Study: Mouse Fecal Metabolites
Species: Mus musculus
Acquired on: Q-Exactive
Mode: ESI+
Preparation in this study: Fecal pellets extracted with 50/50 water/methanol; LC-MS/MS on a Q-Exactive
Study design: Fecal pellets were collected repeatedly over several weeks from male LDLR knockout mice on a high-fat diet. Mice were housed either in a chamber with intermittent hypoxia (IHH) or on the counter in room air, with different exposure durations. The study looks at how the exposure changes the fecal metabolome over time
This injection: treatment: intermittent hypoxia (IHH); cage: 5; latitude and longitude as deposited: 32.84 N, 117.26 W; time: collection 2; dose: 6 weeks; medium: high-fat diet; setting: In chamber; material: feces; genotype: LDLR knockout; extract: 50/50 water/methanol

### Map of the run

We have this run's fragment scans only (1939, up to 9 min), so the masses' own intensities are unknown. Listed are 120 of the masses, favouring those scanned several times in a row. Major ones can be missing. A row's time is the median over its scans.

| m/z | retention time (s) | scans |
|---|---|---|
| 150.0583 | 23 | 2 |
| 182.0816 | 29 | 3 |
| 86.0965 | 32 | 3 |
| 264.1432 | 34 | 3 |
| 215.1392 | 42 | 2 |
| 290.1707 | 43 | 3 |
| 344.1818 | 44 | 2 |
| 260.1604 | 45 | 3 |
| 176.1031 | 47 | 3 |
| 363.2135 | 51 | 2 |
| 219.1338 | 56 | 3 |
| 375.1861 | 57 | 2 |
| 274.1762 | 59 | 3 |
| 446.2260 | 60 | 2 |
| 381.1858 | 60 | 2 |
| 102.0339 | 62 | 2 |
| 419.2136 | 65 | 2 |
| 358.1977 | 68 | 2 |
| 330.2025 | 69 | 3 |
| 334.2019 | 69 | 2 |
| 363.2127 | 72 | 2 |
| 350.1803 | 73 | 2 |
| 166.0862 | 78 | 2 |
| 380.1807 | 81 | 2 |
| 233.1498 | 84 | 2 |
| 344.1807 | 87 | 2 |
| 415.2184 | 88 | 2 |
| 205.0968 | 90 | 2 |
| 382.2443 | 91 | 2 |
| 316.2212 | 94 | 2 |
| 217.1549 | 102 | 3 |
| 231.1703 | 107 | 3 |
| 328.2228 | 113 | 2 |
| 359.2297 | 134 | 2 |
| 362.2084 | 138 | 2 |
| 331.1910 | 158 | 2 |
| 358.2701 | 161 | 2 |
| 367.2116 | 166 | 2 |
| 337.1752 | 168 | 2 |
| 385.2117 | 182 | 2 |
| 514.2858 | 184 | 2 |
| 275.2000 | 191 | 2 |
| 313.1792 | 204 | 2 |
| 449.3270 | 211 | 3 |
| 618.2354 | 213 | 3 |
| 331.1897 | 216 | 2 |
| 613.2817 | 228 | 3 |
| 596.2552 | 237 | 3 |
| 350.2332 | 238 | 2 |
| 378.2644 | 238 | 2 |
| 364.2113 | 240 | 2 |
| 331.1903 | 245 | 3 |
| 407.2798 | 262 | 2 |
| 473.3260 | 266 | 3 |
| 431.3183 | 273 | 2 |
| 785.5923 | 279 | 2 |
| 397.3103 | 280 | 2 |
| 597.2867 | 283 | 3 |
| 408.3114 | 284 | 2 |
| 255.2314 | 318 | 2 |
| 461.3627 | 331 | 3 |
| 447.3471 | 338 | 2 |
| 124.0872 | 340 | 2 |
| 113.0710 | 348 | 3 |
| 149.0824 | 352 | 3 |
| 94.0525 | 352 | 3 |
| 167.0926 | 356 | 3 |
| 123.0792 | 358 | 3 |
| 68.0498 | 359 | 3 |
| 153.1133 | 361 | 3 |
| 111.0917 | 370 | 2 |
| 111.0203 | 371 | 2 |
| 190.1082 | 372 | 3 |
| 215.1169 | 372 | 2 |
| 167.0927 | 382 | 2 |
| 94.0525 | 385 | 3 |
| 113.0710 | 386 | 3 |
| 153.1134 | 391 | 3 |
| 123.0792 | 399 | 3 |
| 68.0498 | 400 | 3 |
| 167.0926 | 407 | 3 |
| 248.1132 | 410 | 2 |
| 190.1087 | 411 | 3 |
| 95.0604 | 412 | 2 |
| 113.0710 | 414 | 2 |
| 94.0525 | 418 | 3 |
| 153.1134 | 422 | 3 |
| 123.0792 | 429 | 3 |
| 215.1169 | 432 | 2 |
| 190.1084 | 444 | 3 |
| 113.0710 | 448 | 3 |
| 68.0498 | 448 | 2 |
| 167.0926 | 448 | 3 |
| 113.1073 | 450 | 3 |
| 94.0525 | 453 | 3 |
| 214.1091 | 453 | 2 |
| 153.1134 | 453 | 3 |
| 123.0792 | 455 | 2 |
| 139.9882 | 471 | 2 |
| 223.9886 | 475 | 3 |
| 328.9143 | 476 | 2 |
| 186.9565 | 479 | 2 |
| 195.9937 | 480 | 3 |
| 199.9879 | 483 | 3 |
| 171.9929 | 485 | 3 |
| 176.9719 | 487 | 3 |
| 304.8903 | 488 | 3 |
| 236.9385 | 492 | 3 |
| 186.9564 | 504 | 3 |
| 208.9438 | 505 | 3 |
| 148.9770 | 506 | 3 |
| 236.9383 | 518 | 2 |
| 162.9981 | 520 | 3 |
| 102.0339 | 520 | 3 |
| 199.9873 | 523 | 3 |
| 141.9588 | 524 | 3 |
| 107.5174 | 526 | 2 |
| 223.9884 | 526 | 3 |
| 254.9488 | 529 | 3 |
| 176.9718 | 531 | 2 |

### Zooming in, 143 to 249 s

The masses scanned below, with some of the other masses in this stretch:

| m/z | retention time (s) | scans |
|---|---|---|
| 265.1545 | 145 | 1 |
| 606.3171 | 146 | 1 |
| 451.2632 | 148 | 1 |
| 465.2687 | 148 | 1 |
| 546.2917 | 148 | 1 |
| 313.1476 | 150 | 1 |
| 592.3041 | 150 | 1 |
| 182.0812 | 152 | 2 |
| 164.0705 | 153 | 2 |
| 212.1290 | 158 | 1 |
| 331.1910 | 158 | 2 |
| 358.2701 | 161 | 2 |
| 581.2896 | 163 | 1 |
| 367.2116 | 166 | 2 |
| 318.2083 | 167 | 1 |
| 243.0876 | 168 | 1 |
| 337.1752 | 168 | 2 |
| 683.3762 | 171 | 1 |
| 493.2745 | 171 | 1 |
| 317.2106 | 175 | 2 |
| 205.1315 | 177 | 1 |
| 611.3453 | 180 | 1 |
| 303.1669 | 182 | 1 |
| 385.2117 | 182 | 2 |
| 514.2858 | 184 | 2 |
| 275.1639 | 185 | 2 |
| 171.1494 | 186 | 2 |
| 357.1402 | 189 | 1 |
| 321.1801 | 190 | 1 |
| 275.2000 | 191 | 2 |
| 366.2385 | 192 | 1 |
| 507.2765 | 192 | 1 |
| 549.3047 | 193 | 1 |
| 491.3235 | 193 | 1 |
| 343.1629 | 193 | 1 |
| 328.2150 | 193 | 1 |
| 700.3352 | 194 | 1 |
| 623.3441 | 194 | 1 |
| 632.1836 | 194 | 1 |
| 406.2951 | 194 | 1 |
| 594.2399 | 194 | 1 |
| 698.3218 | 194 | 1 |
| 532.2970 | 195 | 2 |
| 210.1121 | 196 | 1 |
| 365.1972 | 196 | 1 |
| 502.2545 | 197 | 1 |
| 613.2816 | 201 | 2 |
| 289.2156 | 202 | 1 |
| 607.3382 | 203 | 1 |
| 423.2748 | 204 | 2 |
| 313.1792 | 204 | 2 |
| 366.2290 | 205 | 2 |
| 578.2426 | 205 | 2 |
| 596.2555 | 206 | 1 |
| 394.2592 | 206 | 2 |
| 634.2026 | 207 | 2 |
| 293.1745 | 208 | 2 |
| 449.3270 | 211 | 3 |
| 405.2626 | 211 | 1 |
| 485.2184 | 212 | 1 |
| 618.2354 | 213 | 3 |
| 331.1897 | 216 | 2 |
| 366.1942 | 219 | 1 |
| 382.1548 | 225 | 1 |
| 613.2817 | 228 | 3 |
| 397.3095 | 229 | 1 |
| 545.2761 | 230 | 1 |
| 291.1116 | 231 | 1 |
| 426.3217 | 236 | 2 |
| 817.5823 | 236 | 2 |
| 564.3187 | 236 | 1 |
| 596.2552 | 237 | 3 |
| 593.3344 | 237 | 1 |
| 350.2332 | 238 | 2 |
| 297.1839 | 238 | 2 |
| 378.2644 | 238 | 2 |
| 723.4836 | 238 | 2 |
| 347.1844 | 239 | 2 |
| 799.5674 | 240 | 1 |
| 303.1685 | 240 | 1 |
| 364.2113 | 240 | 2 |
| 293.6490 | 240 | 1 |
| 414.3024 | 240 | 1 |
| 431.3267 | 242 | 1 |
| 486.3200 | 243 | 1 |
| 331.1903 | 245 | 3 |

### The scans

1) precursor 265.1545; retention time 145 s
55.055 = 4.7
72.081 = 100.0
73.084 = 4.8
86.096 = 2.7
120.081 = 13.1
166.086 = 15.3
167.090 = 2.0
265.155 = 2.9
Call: Putatively Valylphenylalanine (C14H20N2O3, [M+H]+): CC(C)C(N)C(=O)NC(Cc1ccccc1)C(=O)O. Class: Organic acids and derivatives / Carboxylic acids and derivatives.
Peak assignments: 265.155 C14H21N2O3+ precursor; 166.086 C9H12NO2+ from *NC(Cc1ccccc1)C(=O)O; 120.081 C8H10N+ phenylalanine immonium; 86.096 C5H12N+; 72.081 C4H10N+ valine immonium; 55.055 C4H7+

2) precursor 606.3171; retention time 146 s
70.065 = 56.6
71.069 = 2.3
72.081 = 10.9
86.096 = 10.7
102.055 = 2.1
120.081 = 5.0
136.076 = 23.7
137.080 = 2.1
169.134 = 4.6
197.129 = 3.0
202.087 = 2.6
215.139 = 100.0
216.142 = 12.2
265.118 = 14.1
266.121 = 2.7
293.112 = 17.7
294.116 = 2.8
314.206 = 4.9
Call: Composition C29H44N5O9+; not identified further. Class: Polypeptides.
Peak assignments: 314.206 C15H28N3O4+; 293.112 C14H17N2O5+; 265.118 C13H17N2O4+; 215.139 C10H19N2O3+; 169.134 C9H17N2O+; 136.076 C8H10NO+; 120.081 C8H10N+; 86.096 C5H12N+; 72.081 C4H10N+; 70.065 C4H8N+

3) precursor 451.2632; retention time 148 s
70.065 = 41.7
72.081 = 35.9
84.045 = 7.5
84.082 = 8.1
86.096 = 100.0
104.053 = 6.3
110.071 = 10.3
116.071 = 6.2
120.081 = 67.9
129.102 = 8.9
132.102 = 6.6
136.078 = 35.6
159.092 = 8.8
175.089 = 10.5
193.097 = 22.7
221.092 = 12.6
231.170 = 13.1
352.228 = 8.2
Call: By mass alone: 120.081 C8H10N+, 116.071 C5H10NO2+, 86.096 C5H12N+, 84.082 C5H10N+, 84.045 C4H6NO+, 72.081 C4H10N+, 70.065 C4H8N+. Possible markers: 120.081 (phenylalanine immonium), 86.096 (leucine or isoleucine immonium), 70.065 (proline immonium). No confident formula. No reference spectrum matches.

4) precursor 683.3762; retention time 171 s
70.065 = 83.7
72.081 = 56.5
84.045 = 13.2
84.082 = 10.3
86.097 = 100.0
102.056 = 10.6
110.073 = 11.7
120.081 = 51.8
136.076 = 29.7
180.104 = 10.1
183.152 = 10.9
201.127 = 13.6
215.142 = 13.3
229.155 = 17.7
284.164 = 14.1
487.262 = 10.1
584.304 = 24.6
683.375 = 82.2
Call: Ion C33H52N6NaO8+, likely [M+Na]+ of C33H52N6O8; structure open. Class: Polypeptides. This ion alone may not settle the call.
Peak assignments: 683.375 C33H52N6NaO8+ precursor; 201.127 C14H17O+; 136.076 C8H10NO+; 120.081 C8H10N+; 102.056 C4H8NO2+; 86.097 C5H12N+; 84.082 C5H10N+; 84.045 C4H6NO+; 72.081 C4H10N+; 70.065 C4H8N+

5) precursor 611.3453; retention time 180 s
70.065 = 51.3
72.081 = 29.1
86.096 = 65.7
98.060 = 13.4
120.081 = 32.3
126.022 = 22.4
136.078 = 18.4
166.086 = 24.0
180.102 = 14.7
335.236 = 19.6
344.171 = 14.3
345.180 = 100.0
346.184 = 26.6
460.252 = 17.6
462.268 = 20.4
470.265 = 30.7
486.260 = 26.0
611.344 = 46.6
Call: By mass alone: 120.081 C8H10N+, 86.096 C5H12N+, 72.081 C4H10N+, 70.065 C4H8N+. Possible markers: 120.081 (phenylalanine immonium), 86.096 (leucine or isoleucine immonium), 70.065 (proline immonium). No confident formula. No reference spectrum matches.

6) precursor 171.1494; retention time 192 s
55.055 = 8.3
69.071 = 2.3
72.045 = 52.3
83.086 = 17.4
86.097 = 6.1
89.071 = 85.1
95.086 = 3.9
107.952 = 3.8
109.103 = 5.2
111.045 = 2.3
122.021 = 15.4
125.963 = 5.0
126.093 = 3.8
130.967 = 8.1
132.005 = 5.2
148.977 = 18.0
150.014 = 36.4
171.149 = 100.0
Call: [M+H]+ of C9H18N2O; best candidate, uncertain: 3-Cyclohexyl-1,1-dimethylurea, CN(C)C(=O)NC1CCCCC1.
Possible structures for C9H18N2O [M+H]+ (probability): 3-Cyclohexyl-1,1-dimethylurea, CN(C)C(=O)NC1CCCCC1: 0.62; other: 0.38
Peak assignments: 171.149 C9H19N2O+ precursor; 109.103 C8H13+; 95.086 C7H11+; 89.071 C3H9N2O+; 86.097 C5H12N+; 83.086 C6H11+; 72.045 C3H6NO+; 55.055 C4H7+

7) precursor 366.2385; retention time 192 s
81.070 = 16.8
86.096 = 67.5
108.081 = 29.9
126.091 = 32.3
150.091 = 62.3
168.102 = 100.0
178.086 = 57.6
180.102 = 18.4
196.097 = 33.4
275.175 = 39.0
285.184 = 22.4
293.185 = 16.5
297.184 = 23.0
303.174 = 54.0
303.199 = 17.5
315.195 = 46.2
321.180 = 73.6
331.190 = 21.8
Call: Likely calcium adduct ion: CaC15H38N2O5+.

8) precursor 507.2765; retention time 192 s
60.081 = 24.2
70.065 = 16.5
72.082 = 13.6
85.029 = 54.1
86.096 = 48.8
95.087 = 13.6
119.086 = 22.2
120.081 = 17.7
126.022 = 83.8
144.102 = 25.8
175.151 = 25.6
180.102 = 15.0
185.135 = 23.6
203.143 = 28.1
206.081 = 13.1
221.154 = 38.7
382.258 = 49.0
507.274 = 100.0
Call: Tentative composition C23H43N2O8S+.
Peak assignments: 507.274 C23H43N2O8S+ precursor; 382.258 C21H36NO5+; 221.154 C14H21O2+; 206.081 C11H12NO3+; 203.143 C14H19O+; 185.135 C11H21S+; 180.102 C10H14NO2+; 175.151 C10H23S+; 144.102 C7H14NO2+; 126.022 C2H8NO3S+; 120.081 C8H10N+; 119.086 C9H11+; 95.087 C7H11+; 86.096 C5H12N+; 85.029 C4H5O2+; 72.082 C4H10N+; 70.065 C4H8N+; 60.081 C3H10N+

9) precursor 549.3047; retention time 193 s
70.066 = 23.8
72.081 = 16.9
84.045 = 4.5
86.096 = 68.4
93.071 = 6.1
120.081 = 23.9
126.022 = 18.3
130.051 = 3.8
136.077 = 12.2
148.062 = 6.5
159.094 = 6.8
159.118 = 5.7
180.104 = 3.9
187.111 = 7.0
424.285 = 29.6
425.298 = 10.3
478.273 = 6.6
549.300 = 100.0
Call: By mass alone: 120.081 C8H10N+, 93.071 C7H9+, 86.096 C5H12N+, 84.045 C4H6NO+, 72.081 C4H10N+, 70.066 C4H8N+. Possible markers: 120.081 (phenylalanine immonium), 86.096 (leucine or isoleucine immonium), 70.066 (proline immonium). No confident formula. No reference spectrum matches.

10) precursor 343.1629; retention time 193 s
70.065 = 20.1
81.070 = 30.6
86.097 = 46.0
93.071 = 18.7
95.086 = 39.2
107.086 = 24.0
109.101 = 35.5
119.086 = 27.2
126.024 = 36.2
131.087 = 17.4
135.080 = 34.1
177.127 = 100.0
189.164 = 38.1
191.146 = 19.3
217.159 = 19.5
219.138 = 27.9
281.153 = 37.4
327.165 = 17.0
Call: By mass alone: 119.086 C9H11+, 109.101 C8H13+, 107.086 C8H11+, 95.086 C7H11+, 93.071 C7H9+, 86.097 C5H12N+, 81.070 C6H9+, 70.065 C4H8N+. Possible markers: 86.097 (leucine or isoleucine immonium), 70.065 (proline immonium). No confident formula. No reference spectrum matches.

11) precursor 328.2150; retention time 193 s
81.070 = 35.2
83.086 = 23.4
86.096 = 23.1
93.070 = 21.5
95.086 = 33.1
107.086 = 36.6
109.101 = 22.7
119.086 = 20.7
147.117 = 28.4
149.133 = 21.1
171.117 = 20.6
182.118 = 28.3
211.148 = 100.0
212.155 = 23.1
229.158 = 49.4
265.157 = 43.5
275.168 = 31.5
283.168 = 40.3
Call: Tentative composition C17H30NO5+.
Peak assignments: 229.158 C16H21O+; 212.155 C16H20+•; 211.148 C16H19+; 182.118 C10H16NO2+; 171.117 C13H15+; 149.133 C11H17+; 147.117 C11H15+; 119.086 C9H11+; 109.101 C8H13+; 107.086 C8H11+; 95.086 C7H11+; 93.070 C7H9+; 83.086 C6H11+; 81.070 C6H9+

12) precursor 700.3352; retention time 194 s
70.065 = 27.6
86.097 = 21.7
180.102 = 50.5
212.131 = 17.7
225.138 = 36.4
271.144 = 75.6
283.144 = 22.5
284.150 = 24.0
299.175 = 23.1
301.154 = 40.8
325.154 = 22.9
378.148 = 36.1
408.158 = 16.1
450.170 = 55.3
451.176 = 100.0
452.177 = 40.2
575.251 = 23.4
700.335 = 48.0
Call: By mass alone: 86.097 C5H12N+, 70.065 C4H8N+. Possible markers: 86.097 (leucine or isoleucine immonium), 70.065 (proline immonium). No confident formula. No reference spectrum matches.

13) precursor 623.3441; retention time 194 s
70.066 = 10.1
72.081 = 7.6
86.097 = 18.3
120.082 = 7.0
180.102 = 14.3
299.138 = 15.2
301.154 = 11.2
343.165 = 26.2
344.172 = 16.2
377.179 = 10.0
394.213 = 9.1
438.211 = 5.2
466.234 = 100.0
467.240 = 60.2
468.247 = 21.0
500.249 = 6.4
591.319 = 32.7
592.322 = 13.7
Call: Tentative composition C34H47N4O7+.
Peak assignments: 591.319 C33H43N4O6+; 468.247 C26H34N3O5+; 467.240 C28H35O6+; 466.234 C26H32N3O5+; 394.213 C23H28N3O3+; 344.172 C16H26NO7+; 343.165 C19H23N2O4+; 301.154 C17H21N2O3+; 299.138 C17H19N2O3+; 180.102 C10H14NO2+; 86.097 C5H12N+; 72.081 C4H10N+; 70.066 C4H8N+

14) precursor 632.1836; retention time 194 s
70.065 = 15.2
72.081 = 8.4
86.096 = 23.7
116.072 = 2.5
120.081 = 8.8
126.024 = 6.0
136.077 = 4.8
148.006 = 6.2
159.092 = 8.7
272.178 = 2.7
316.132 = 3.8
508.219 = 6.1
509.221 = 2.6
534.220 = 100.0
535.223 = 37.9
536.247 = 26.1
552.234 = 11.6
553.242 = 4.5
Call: By mass alone: 120.081 C8H10N+, 86.096 C5H12N+, 72.081 C4H10N+, 70.065 C4H8N+. Possible markers: 86.096 (leucine or isoleucine immonium), 70.065 (proline immonium). No confident formula. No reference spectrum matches.

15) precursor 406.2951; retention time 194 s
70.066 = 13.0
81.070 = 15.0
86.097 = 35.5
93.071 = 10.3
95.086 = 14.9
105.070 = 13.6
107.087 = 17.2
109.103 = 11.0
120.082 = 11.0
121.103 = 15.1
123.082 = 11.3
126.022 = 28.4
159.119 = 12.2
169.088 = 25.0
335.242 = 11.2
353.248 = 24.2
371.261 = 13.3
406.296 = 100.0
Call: Tentative composition C24H40NO4+.
Peak assignments: 406.296 C24H40NO4+ precursor; 371.261 C24H35O3+; 353.248 C24H33O2+; 169.088 C12H11N+•; 107.087 C8H11+; 105.070 C8H9+; 95.086 C7H11+; 93.071 C7H9+; 86.097 C5H12N+; 81.070 C6H9+; 70.066 C4H8N+

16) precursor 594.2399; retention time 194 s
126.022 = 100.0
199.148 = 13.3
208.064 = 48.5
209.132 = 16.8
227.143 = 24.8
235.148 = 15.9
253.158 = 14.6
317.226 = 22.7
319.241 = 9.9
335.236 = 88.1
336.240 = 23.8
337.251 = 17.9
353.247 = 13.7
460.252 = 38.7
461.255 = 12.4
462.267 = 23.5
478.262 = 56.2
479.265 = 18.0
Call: Ion C26H44NO10S2+, likely [M+H]+ of C26H43NO10S2; structure open. Class: Steroids and steroid derivatives.
Peak assignments: 462.267 C22H40NO9+; 460.252 C22H38NO9+; 353.247 C24H33O2+; 337.251 C24H33O+; 335.236 C24H31O+; 319.241 C24H31+; 317.226 C24H29+; 253.158 C18H21O+; 235.148 C18H19+; 227.143 C16H19O+; 209.132 C16H17+; 208.064 C7H14NO4S+; 199.148 C15H19+; 126.022 C2H8NO3S+

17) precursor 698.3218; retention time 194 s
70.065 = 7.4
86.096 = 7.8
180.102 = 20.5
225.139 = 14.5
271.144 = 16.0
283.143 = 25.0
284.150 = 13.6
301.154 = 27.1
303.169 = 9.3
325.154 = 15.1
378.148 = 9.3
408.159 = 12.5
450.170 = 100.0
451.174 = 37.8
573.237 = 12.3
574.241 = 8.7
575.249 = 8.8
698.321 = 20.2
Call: Ion C35H48N5O8S+, likely [M+H]+ of C35H47N5O8S; structure open. Class: Tetrapyrroles and derivatives.
Peak assignments: 698.321 C35H48N5O8S+ precursor; 573.237 C28H37N4O7S+; 408.159 C19H26N3O5S+; 180.102 C10H14NO2+; 86.096 C5H12N+; 70.065 C4H8N+

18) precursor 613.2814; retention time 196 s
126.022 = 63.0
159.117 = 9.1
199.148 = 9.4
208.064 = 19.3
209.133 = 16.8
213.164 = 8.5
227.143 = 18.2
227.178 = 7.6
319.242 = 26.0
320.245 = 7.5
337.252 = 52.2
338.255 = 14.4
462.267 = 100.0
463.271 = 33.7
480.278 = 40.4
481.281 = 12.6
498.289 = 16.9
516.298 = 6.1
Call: [M+NH4]+ of C26H45NO10S2; a weak lead is 3-Sulfocholyltaurine, CC(CCC(=O)NCCS(=O)(=O)O)C1CCC2C3C(O)CC4CC(OS(=O)(=O)O)CCC4(C)C3CC(O)C12C or something close to it. Class: Steroids and steroid derivatives.
Possible structures for C26H45NO10S2 [M+NH4]+ (probability): 3-Sulfocholyltaurine, CC(CCC(=O)NCCS(=O)(=O)O)C1CCC2C3C(O)CC4CC(OS(=O)(=O)O)CCC4(C)C3CC(O)C12C: 0.28; CC(CCC(=O)NCCS(=O)(=O)O)C1CCC2C3C(OS(=O)(=O)O)CC4CC(O)CCC4(C)C3CC(O)C12C: 0.14; CC(CCC(=O)NCCS(=O)(=O)O)C1CCC2C3C(O)CC4CC(O)CCC4(C)C3CC(OS(=O)(=O)O)C12C (in silico): 0.03; other: 0.55
Peak assignments: 516.298 C26H46NO7S+; 498.289 C23H48NO6S2+; 227.178 C17H23+; 227.143 C16H19O+; 213.164 C16H21+; 208.064 C7H14NO4S+; 199.148 C15H19+; 159.117 C12H15+; 126.022 C2H8NO3S+

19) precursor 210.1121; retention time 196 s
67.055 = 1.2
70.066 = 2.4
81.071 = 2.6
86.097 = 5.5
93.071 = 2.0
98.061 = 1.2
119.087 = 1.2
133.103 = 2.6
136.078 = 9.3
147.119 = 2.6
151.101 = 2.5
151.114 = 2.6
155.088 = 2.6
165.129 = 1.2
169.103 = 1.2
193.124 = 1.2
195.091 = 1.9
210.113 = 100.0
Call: Ion C11H16NO3+, likely [M+H]+ of C11H15NO3; structure open.

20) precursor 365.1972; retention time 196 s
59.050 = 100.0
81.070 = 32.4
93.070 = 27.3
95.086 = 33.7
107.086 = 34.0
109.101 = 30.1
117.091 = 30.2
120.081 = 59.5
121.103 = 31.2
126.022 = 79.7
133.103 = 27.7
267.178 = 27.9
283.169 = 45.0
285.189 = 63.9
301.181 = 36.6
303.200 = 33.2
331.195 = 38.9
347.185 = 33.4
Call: Precursor loses CH2O2 + H2O to 301.181. By mass alone: 120.081 C8H10N+, 109.101 C8H13+, 107.086 C8H11+, 95.086 C7H11+, 93.070 C7H9+, 81.070 C6H9+, 59.050 C3H7O+. Possible markers: 120.081 (phenylalanine immonium). No confident formula. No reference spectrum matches.

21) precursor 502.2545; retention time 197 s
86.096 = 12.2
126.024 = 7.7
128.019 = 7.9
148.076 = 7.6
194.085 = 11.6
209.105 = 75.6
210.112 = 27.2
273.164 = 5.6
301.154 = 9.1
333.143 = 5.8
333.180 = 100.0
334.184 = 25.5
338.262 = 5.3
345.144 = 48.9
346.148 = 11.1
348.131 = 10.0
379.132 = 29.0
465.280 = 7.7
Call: Tentative composition C21H36N5O9+. The call may need more than this one scan.
Peak assignments: 379.132 C12H21N5O9+•; 348.131 C14H22NO9+; 345.144 C18H21N2O5+; 333.180 C18H25N2O4+; 210.112 C11H16NO3+; 194.085 C13H10N2+•; 148.076 C9H10NO+; 86.096 C5H12N+

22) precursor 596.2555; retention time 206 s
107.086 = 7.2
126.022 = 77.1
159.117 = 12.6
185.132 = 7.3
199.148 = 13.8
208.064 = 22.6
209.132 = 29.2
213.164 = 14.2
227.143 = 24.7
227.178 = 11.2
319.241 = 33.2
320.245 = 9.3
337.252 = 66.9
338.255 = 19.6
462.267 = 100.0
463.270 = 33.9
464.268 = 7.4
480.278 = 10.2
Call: Appears at about the same time as scan 18, and the two masses fit one molecule, C26H45NO10S2, as [M+NH4]+ there and [M+H]+ here. [M+H]+ of C26H45NO10S2; a weak lead is 3-Sulfocholyltaurine, CC(CCC(=O)NCCS(=O)(=O)O)C1CCC2C3C(O)CC4CC(OS(=O)(=O)O)CCC4(C)C3CC(O)C12C or something close to it. Class: Steroids and steroid derivatives.
Possible structures for C26H45NO10S2 [M+H]+ (probability): 3-Sulfocholyltaurine, CC(CCC(=O)NCCS(=O)(=O)O)C1CCC2C3C(O)CC4CC(OS(=O)(=O)O)CCC4(C)C3CC(O)C12C: 0.40; CC(CCC(=O)NCCS(=O)(=O)O)C1CCC2C3C(OS(=O)(=O)O)CC4CC(O)CCC4(C)C3CC(O)C12C: 0.13; CC(CCC(=O)NCCS(=O)(=O)O)C1CCC2C3C(OS(=O)(=O)O)C(O)C4CC(O)CCC4(C)C3CCC12C: 0.06; other: 0.41
Peak assignments: 462.267 C22H40NO9+; 337.252 C24H33O+; 319.241 C24H31+; 227.178 C17H23+; 227.143 C16H19O+; 213.164 C16H21+; 209.132 C16H17+; 208.064 C7H14NO4S+; 199.148 C15H19+; 185.132 C14H17+; 159.117 C12H15+; 126.022 C2H8NO3S+; 107.086 C8H11+

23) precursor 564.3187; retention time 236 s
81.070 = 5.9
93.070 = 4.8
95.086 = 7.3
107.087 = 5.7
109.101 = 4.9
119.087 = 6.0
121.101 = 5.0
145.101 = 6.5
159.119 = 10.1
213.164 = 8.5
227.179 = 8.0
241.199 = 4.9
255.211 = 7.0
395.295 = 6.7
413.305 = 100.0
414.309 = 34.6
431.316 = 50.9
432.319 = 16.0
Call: Ion C27H50NO9S+, likely [M+NH4]+ of C27H46O9S; structure open.

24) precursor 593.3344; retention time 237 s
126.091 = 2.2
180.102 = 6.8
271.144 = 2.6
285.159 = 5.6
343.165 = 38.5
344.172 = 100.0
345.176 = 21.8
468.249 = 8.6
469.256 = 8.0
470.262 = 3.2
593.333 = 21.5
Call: Ion C33H45N4O6+, likely [M+H]+ of C33H44N4O6; structure open. Class: Tetrapyrroles and derivatives.
Possible structures for C33H44N4O6 [M+H]+ (probability): CCC1=C(C)C(Cc2[nH]c(C=C3N=C(CC4NC(=O)C(C)C4CC)C(C)=C3CCC(=O)O)c(CCC(=O)O)c2C)NC1=O (in silico): 0.16; other: 0.84
Peak assignments: 593.333 C33H45N4O6+ precursor; 469.256 C28H37O6+; 468.249 C26H34N3O5+; 344.172 C19H24N2O4+•; 343.165 C19H23N2O4+; 285.159 C17H21N2O2+; 180.102 C10H14NO2+

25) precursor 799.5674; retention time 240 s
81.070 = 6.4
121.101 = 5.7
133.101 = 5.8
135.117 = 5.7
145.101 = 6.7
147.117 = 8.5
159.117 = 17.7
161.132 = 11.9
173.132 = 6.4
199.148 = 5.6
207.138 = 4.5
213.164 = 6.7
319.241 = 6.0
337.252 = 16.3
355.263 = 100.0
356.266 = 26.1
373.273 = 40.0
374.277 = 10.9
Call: Tentative composition C48H79O9+. This ion alone may not settle the call.
Peak assignments: 373.273 C24H37O3+; 355.263 C24H35O2+; 337.252 C24H33O+; 319.241 C24H31+; 213.164 C16H21+; 207.138 C13H19O2+; 199.148 C15H19+; 173.132 C13H17+; 161.132 C12H17+; 159.117 C12H15+; 147.117 C11H15+; 145.101 C11H13+; 135.117 C10H15+; 133.101 C10H13+; 121.101 C9H13+; 81.070 C6H9+

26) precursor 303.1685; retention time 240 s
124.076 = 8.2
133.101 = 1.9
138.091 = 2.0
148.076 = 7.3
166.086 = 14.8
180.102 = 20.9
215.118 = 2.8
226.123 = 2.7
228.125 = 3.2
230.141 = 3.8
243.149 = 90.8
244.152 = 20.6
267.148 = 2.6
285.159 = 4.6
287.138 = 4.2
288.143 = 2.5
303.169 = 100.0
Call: [M+H]+ of C17H22N2O3; a weak lead is CCC1=C(C)C(=O)NC1=Cc1[nH]c(C)c(CCC(=O)O)c1C or something close to it. Class: Tetrapyrroles and derivatives.
Possible structures for C17H22N2O3 [M+H]+ (probability): CCC1=C(C)C(=O)NC1=Cc1[nH]c(C)c(CCC(=O)O)c1C: 0.29; CCC1=C(CC)C(=Cc2[nH]cc(CCC(=O)O)c2C)NC1=O: 0.05; CCC1=C(C)C(=O)NC1=Cc1cc(C)c(CCCC(=O)O)[nH]1: 0.04; other: 0.62
Peak assignments: 303.169 C17H23N2O3+ precursor; 287.138 C16H19N2O3+; 285.159 C17H21N2O2+; 243.149 C15H19N2O+; 180.102 C10H14NO2+; 166.086 C9H12NO2+; 148.076 C9H10NO+; 124.076 C7H10NO+

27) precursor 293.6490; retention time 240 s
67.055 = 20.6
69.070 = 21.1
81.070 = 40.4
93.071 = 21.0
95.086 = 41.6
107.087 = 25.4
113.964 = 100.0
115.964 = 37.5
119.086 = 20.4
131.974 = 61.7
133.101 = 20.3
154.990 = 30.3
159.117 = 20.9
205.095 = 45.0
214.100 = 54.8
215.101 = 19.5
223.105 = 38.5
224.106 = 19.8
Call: By mass alone: 93.071 C7H9+, 81.070 C6H9+, 69.070 C5H9+, 67.055 C5H7+. No confident formula. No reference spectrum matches.

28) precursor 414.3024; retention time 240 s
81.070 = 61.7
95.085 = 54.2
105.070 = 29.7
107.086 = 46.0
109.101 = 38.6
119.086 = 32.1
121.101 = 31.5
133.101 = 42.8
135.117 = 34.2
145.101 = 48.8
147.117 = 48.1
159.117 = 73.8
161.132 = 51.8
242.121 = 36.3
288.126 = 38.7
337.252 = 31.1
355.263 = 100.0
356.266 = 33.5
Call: [M+H-2H2O]+ of C26H43NO5; a weak lead is Glycoursodeoxycholic acid, CC(CCC(=O)NCC(=O)O)C1CCC2C3C(O)CC4CC(O)CCC4(C)C3CCC12C or something close to it. Class: Steroids and steroid derivatives.
Possible structures (probability): Glycoursodeoxycholic acid, CC(CCC(=O)NCC(=O)O)C1CCC2C3C(O)CC4CC(O)CCC4(C)C3CCC12C as [M+H-2H2O]+: 0.20; Glycohyodeoxycholic acid, CC(CCC(=O)NCC(=O)O)C1CCC2C3CC(O)C4CC(O)CCC4(C)C3CCC12C as [M+H-2H2O]+: 0.08; CC(CCC(=O)O)C1CCC2C3C(O)CC4CC(OC(=O)CN)CCC4(C)C3CCC12C as [M+H-2H2O]+: 0.07; CC(CCC(=O)NCC(=O)O)C1CCC2C3CC=C4CC(O)CCC4(C)C3CCC12C as [M+H-H2O]+: 0.04; other: 0.61
Peak assignments: 355.263 C24H35O2+; 337.252 C24H33O+; 161.132 C12H17+; 159.117 C12H15+; 147.117 C11H15+; 145.101 C11H13+; 135.117 C10H15+; 133.101 C10H13+; 121.101 C9H13+; 119.086 C9H11+; 109.101 C8H13+; 107.086 C8H11+; 105.070 C8H9+; 95.085 C7H11+; 81.070 C6H9+

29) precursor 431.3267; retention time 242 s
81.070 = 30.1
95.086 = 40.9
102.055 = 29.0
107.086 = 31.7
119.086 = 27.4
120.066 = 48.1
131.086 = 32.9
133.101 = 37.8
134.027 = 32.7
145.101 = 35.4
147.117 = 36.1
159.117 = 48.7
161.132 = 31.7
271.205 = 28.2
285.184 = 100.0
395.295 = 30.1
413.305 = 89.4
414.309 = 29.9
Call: Tentative composition C26H43N2O3+. This ion alone may not settle the call.
Peak assignments: 285.184 C19H25O2+; 271.205 C19H27O+; 161.132 C12H17+; 159.117 C12H15+; 147.117 C11H15+; 145.101 C11H13+; 133.101 C10H13+; 131.086 C10H11+; 120.066 C4H10NO3+; 119.086 C9H11+; 107.086 C8H11+; 102.055 C4H8NO2+; 95.086 C7H11+; 81.070 C6H9+

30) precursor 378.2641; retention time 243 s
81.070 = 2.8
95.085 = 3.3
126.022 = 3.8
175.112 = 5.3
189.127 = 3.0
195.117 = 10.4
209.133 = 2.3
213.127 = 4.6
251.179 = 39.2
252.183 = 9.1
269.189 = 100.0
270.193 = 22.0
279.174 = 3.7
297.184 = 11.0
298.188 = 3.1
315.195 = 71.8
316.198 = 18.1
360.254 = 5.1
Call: Ion C22H36NO4+, likely [M+NH4]+ of C22H32O4; structure open. Class: Prenol lipids.
Peak assignments: 360.254 C22H34NO3+; 315.195 C20H27O3+; 297.184 C20H25O2+; 269.189 C19H25O+; 251.179 C19H23+; 195.117 C15H15+; 175.112 C12H15O+

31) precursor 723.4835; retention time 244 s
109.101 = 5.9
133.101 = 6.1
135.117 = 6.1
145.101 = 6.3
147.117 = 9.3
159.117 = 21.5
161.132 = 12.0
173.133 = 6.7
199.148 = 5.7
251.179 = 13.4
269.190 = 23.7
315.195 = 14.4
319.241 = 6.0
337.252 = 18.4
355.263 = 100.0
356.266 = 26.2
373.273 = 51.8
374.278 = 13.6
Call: By mass alone: 173.133 C13H17+, 161.132 C12H17+, 159.117 C12H15+, 147.117 C11H15+, 145.101 C11H13+, 135.117 C10H15+, 133.101 C10H13+, 109.101 C8H13+. No confident formula. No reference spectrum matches.

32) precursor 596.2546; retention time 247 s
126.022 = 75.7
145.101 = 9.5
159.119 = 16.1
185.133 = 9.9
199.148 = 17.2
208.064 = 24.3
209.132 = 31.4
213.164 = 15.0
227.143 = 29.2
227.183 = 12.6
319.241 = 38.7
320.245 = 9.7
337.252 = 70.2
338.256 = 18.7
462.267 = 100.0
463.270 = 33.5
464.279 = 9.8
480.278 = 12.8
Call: [M+H]+ of C26H45NO10S2; a weak lead is 3-Sulfocholyltaurine, CC(CCC(=O)NCCS(=O)(=O)O)C1CCC2C3C(O)CC4CC(OS(=O)(=O)O)CCC4(C)C3CC(O)C12C or something close to it. Class: Steroids and steroid derivatives.
Possible structures for C26H45NO10S2 [M+H]+ (probability): 3-Sulfocholyltaurine, CC(CCC(=O)NCCS(=O)(=O)O)C1CCC2C3C(O)CC4CC(OS(=O)(=O)O)CCC4(C)C3CC(O)C12C: 0.40; CC(CCC(=O)NCCS(=O)(=O)O)C1CCC2C3C(OS(=O)(=O)O)CC4CC(O)CCC4(C)C3CC(O)C12C: 0.13; CC(CCC(=O)NCCS(=O)(=O)O)C1CCC2C3C(OS(=O)(=O)O)C(O)C4CC(O)CCC4(C)C3CCC12C: 0.06; other: 0.41
Peak assignments: 462.267 C22H40NO9+; 337.252 C24H33O+; 319.241 C24H31+; 227.183 C14H27S+; 227.143 C16H19O+; 213.164 C16H21+; 209.132 C16H17+; 208.064 C7H14NO4S+; 199.148 C15H19+; 185.133 C14H17+; 145.101 C11H13+; 126.022 C2H8NO3S+

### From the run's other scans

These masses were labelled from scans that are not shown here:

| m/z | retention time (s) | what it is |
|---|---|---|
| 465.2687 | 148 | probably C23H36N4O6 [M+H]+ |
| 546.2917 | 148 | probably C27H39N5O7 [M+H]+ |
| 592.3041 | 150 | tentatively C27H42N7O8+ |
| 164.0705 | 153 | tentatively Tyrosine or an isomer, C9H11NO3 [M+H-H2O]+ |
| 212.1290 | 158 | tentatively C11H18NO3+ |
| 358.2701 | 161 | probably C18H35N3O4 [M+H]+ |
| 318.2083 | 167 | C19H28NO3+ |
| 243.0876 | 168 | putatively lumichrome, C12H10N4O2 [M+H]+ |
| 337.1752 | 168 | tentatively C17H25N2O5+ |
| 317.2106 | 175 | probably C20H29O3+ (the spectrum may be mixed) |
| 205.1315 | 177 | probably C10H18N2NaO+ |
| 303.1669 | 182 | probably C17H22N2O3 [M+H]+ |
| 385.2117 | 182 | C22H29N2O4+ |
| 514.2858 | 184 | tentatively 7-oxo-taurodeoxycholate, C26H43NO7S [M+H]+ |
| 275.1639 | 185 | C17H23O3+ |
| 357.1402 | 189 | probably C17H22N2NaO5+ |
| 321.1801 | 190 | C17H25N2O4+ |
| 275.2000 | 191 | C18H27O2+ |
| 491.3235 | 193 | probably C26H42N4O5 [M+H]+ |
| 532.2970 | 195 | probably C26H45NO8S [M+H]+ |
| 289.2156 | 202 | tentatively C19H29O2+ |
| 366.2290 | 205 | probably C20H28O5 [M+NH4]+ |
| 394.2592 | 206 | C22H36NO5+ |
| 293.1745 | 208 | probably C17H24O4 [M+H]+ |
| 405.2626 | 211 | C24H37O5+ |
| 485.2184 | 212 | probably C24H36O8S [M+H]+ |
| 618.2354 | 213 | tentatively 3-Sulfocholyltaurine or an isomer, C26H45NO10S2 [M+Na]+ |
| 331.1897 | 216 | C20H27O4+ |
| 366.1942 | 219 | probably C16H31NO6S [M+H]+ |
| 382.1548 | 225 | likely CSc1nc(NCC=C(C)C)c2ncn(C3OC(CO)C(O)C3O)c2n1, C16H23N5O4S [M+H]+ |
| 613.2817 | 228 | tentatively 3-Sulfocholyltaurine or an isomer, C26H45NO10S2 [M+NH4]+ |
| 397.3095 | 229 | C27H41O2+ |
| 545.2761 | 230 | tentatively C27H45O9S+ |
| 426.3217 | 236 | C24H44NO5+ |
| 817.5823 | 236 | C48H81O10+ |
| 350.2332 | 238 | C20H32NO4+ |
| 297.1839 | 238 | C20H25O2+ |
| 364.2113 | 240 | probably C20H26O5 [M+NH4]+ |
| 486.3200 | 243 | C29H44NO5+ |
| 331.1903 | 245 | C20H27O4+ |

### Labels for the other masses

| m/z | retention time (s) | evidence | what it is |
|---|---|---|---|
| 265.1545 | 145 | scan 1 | putatively Valylphenylalanine, C14H20N2O3 [M+H]+ |
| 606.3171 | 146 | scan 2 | C29H44N5O9+ |
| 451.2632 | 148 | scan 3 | unassigned |
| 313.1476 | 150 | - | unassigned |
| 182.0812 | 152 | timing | probably [M+H]+ of the molecule that gives 164.0705 (tentatively Tyrosine or an isomer) |
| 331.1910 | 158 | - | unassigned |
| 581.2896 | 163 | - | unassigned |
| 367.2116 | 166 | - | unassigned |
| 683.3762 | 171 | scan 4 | probably C33H52N6O8 [M+Na]+ |
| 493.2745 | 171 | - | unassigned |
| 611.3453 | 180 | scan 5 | unassigned |
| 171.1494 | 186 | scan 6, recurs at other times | tentatively 3-Cyclohexyl-1,1-dimethylurea, C9H18N2O [M+H]+ (perhaps background, or a peak's tail) |
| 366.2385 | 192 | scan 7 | probably a calcium adduct ion |
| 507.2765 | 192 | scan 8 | tentatively C23H43N2O8S+ |
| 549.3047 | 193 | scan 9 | unassigned |
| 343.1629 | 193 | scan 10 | unassigned |
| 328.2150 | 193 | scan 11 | tentatively C17H30NO5+ |
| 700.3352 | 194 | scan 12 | unassigned |
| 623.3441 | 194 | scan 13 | tentatively C34H47N4O7+ |
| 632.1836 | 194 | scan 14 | unassigned |
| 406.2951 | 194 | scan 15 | tentatively C24H40NO4+ |
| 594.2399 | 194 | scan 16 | probably C26H43NO10S2 [M+H]+ |
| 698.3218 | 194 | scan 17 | probably C35H47N5O8S [M+H]+ |
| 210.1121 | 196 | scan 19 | probably C11H15NO3 [M+H]+ |
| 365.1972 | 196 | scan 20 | unassigned |
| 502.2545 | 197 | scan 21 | tentatively C21H36N5O9+ |
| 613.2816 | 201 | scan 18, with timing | probably [M+NH4]+ of the molecule that gives 596.2555 (tentatively 3-Sulfocholyltaurine or an isomer) |
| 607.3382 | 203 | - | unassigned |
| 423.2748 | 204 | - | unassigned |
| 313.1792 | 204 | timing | probably [M+H-2H2O]+ of the molecule that gives 366.2290 (C20H28O5) |
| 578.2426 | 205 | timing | probably [M+H-H2O]+ of the molecule that gives 596.2555 (tentatively 3-Sulfocholyltaurine or an isomer) |
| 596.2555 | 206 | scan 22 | tentatively 3-Sulfocholyltaurine or an isomer, C26H45NO10S2 [M+H]+ |
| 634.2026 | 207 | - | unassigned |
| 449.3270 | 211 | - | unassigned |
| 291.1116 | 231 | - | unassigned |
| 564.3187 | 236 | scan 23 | probably C27H46O9S [M+NH4]+ |
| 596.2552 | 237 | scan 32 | tentatively 3-Sulfocholyltaurine or an isomer, C26H45NO10S2 [M+H]+ |
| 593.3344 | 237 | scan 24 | probably C33H44N4O6 [M+H]+ |
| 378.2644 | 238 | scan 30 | probably C22H32O4 [M+NH4]+ |
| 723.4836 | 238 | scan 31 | unassigned |
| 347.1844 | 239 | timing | probably [M+H]+ of the molecule that gives 364.2113 (C20H26O5) |
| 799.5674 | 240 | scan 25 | tentatively C48H79O9+ |
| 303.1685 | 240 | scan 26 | tentatively CCC1=C(C)C(=O)NC1=Cc1[nH]c(C)c(CCC(=O)O)c1C or an isomer, C17H22N2O3 [M+H]+ |
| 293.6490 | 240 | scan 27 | unassigned |
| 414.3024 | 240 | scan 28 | tentatively Glycoursodeoxycholic acid or an isomer, C26H43NO5 [M+H-2H2O]+ |
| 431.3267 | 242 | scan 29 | tentatively C26H43N2O3+ |

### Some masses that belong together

- At 153 s, 2 masses probably come from one molecule, tentatively Tyrosine or an isomer (C9H11NO3): 164.0705 [M+H-H2O]+ and 182.0812 [M+H]+.
- At 205 s, 2 masses probably come from one molecule, C20H28O5: 366.2290 [M+NH4]+ and 313.1792 [M+H-2H2O]+.
- At 206 s, 3 masses probably come from one molecule, tentatively 3-Sulfocholyltaurine or an isomer (C26H45NO10S2): 596.2555 [M+H]+, 613.2816 [M+NH4]+ and 578.2426 [M+H-H2O]+.
- At 240 s, 2 masses probably come from one molecule, C20H26O5: 364.2113 [M+NH4]+ and 347.1844 [M+H]+.